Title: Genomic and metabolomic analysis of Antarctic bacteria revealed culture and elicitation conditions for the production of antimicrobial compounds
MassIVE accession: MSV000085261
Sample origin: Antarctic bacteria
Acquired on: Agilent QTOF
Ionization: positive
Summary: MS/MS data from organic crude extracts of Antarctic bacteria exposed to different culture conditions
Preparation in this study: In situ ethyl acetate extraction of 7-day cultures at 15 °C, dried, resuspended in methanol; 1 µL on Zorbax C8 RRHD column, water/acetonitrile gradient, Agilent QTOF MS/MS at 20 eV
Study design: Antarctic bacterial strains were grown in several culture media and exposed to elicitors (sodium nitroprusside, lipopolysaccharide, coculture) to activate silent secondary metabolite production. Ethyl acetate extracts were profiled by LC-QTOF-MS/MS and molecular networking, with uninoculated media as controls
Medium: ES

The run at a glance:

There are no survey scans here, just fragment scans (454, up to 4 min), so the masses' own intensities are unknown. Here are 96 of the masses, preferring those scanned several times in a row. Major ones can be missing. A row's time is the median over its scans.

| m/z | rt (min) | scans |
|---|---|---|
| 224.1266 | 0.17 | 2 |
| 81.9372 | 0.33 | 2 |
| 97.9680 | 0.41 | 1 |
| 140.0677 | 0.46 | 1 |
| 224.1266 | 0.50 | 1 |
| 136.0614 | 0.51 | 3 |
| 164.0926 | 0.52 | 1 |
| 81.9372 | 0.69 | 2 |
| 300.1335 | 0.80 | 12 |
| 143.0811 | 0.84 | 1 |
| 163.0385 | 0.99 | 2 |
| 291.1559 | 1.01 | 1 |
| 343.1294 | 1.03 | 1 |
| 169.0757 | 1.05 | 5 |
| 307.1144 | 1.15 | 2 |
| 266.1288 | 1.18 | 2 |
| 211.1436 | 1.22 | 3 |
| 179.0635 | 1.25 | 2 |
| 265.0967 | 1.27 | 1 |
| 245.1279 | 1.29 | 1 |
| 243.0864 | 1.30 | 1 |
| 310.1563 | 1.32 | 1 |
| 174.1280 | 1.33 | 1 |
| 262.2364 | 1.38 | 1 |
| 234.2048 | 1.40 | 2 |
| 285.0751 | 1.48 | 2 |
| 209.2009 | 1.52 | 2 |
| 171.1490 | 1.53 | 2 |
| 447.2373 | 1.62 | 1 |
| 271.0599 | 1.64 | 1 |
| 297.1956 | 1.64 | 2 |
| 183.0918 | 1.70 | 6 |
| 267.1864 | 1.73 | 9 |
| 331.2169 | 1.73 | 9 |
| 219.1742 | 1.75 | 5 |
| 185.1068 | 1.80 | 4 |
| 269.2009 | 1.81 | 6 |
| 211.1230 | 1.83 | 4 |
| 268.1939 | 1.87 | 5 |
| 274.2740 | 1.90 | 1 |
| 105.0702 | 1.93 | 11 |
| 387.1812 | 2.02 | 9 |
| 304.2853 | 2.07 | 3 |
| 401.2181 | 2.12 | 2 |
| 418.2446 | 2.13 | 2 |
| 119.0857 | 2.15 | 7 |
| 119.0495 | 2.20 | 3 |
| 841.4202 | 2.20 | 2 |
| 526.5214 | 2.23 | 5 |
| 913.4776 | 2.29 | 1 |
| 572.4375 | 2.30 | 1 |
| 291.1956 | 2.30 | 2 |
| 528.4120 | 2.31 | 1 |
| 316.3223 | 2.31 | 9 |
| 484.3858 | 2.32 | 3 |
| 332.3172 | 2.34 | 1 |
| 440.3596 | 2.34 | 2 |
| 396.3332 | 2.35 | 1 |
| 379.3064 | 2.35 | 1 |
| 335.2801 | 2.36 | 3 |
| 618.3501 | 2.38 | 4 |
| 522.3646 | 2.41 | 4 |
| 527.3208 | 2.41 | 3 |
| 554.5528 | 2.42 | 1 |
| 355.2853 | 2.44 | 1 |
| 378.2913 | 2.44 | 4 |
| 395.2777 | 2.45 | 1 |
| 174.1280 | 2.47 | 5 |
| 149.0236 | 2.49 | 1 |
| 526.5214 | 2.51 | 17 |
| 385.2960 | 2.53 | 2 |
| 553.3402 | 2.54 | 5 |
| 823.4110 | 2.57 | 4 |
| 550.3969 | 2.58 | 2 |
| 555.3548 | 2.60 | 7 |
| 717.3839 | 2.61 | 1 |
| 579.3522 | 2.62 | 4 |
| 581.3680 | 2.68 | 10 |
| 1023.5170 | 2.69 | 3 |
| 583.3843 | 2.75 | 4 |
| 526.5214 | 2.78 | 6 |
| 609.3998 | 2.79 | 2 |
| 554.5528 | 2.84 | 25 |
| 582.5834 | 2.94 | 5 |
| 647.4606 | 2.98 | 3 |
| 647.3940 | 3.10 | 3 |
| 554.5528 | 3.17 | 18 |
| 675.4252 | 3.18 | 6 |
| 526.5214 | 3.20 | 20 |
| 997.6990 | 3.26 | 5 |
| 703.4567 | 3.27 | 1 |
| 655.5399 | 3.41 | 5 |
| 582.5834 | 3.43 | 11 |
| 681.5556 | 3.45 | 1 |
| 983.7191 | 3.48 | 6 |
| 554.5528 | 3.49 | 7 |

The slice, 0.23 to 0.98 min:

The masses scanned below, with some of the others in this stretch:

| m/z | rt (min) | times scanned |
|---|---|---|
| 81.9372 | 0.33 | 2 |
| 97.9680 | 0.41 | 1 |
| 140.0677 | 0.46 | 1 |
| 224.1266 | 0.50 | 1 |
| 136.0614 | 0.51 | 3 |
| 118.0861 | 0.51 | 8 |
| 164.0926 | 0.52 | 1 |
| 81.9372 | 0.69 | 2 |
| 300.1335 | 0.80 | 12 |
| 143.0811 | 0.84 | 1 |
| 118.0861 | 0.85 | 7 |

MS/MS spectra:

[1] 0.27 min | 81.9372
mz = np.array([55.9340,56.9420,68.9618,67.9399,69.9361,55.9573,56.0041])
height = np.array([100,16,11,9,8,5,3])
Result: Reads as inorganic or metal-containing ion.

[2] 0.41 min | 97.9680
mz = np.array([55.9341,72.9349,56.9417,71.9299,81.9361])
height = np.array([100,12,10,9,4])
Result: Reads as inorganic or metal-containing ion.

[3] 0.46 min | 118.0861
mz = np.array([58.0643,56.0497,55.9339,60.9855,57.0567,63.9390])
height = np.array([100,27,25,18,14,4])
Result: Composition C5H12NO2+; not identified further. Likely class: Carboxylic acids and derivatives.
Fragment ions:
  m/z 58.0643 C3H8N+
  m/z 56.0497 C3H6N+

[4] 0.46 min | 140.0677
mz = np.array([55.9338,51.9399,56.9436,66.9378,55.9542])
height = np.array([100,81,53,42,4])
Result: Composition C5H11NNaO2+; not identified further. This ion alone may not settle the call. Some main peaks are unassigned, so the spectrum may be mixed.

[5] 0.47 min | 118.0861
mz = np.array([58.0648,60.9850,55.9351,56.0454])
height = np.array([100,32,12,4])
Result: Composition C5H12NO2+; not identified further. Likely class: Carboxylic acids and derivatives.
Fragment ions:
  m/z 58.0648 C3H8N+

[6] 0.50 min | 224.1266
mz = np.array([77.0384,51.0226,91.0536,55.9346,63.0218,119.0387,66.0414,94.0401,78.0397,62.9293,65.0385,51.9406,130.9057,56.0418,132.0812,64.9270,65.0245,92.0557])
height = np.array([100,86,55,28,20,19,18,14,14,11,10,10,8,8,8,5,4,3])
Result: Composition C12H18NO3+; not identified further. This scan alone may not settle the call.
Fragment ions:
  m/z 132.0812 C9H10N+
  m/z 91.0536 C7H7+
  m/z 77.0384 C6H5+
  m/z 65.0385 C5H5+
  m/z 63.0218 C5H3+
  m/z 51.0226 C4H3+

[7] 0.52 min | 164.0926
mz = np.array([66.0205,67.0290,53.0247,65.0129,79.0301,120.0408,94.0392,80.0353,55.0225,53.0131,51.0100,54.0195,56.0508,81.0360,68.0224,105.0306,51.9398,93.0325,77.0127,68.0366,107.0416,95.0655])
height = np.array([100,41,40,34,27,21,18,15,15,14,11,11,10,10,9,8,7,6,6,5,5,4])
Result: Likely 6-dimethylaminopurine, CN(C)c1ncnc2nc[nH]c12 (C7H9N5, [M+H]+).
Fragment ions:
  m/z 94.0392 C4H4N3+
  m/z 79.0301 C4H3N2+
  m/z 77.0127 C4HN2+
  m/z 67.0290 C3H3N2+
  m/z 65.0129 C3HN2+
  m/z 56.0508 C3H6N+
  m/z 53.0131 C2HN2+
Candidates for C7H9N5 [M+H]+, with the chance of each:
  6-dimethylaminopurine, CN(C)c1ncnc2nc[nH]c12 0.85
  not listed 0.15

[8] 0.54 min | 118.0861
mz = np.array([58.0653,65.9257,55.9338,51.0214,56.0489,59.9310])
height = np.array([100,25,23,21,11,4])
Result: Composition C5H12NO2+; not identified further.
Fragment ions:
  m/z 58.0653 C3H8N+
  m/z 56.0489 C3H6N+
  m/z 51.0214 C4H3+

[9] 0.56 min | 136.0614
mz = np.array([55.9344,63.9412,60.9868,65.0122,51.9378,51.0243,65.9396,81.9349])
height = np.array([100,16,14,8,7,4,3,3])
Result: Best ion formula, uncertain: C5H6N5+. Some main peaks are unassigned, so the spectrum may be mixed.

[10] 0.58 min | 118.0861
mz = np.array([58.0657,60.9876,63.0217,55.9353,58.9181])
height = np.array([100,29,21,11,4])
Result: Composition C5H12NO2+; not identified further.
Fragment ions:
  m/z 58.0657 C3H8N+

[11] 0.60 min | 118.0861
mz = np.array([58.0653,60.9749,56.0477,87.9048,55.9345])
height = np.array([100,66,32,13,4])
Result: Composition C5H12NO2+; not identified further.
Fragment ions:
  m/z 58.0653 C3H8N+
  m/z 56.0477 C3H6N+

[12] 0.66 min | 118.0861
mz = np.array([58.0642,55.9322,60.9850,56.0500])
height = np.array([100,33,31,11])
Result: Composition C5H12NO2+; not identified further. Likely class: Carboxylic acids and derivatives.
Fragment ions:
  m/z 58.0642 C3H8N+
  m/z 56.0500 C3H6N+

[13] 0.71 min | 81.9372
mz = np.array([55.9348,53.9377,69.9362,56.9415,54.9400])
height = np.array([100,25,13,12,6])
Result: Reads as inorganic or metal-containing ion.

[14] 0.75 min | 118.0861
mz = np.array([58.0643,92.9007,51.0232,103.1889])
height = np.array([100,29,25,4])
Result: Composition C5H12NO2+; not identified further.
Fragment ions:
  m/z 58.0643 C3H8N+
  m/z 51.0232 C4H3+

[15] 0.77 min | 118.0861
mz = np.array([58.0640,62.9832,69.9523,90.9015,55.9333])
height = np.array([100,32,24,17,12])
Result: Composition C5H12NO2+; not identified further.
Fragment ions:
  m/z 58.0640 C3H8N+

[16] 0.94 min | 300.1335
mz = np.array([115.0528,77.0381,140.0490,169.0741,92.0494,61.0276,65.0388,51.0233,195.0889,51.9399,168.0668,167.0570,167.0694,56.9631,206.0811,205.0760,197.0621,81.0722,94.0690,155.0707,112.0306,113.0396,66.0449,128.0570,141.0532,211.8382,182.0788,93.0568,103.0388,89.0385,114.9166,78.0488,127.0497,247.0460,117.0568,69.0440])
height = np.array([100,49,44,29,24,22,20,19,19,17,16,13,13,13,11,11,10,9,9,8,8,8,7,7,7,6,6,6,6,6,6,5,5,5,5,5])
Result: Likely formula C16H17N3O3 ([M+H]+, ion C16H18N3O3+). This scan alone may not settle the call.
Fragment ions:
  m/z 206.0811 C11H12NO3+
  m/z 205.0760 C14H9N2+
  m/z 182.0788 C9H12NO3+
  m/z 169.0741 C11H9N2+
  m/z 167.0694 C9H11O3+
  m/z 155.0707 C8H11O3+
  m/z 140.0490 C10H6N+
  m/z 127.0497 C5H7N2O2+
  m/z 115.0528 C9H7+
  m/z 113.0396 C9H5+
  m/z 103.0388 C4H7O3+
  m/z 92.0494 C6H6N+
  m/z 89.0385 C7H5+
  m/z 77.0381 C6H5+
  m/z 69.0440 C3H5N2+
  m/z 65.0388 C5H5+
  m/z 61.0276 C2H5O2+
  m/z 51.0233 C4H3+

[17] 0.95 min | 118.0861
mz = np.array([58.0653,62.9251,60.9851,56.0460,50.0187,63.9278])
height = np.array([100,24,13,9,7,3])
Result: Composition C5H12NO2+; not identified further.
Fragment ions:
  m/z 58.0653 C3H8N+

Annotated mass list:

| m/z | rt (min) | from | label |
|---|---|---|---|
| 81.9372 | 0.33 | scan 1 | probably an inorganic or metal-containing ion |
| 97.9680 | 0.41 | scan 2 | probably an inorganic or metal-containing ion |
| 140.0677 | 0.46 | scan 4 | probably C5H11NNaO2+ (the spectrum may be mixed) |
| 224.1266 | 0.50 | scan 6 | probably C12H18NO3+ |
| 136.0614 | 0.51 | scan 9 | tentatively C5H6N5+ (the spectrum may be mixed) |
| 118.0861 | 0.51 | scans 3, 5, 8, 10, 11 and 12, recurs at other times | C5H12NO2+ (perhaps background, or a peak's tail) |
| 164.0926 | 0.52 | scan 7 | likely 6-dimethylaminopurine, C7H9N5 [M+H]+ |
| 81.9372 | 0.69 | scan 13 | probably an inorganic or metal-containing ion |
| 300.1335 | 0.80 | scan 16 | probably C16H17N3O3 [M+H]+ |
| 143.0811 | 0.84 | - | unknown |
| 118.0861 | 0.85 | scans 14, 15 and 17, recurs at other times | C5H12NO2+ (perhaps background, or a peak's tail) |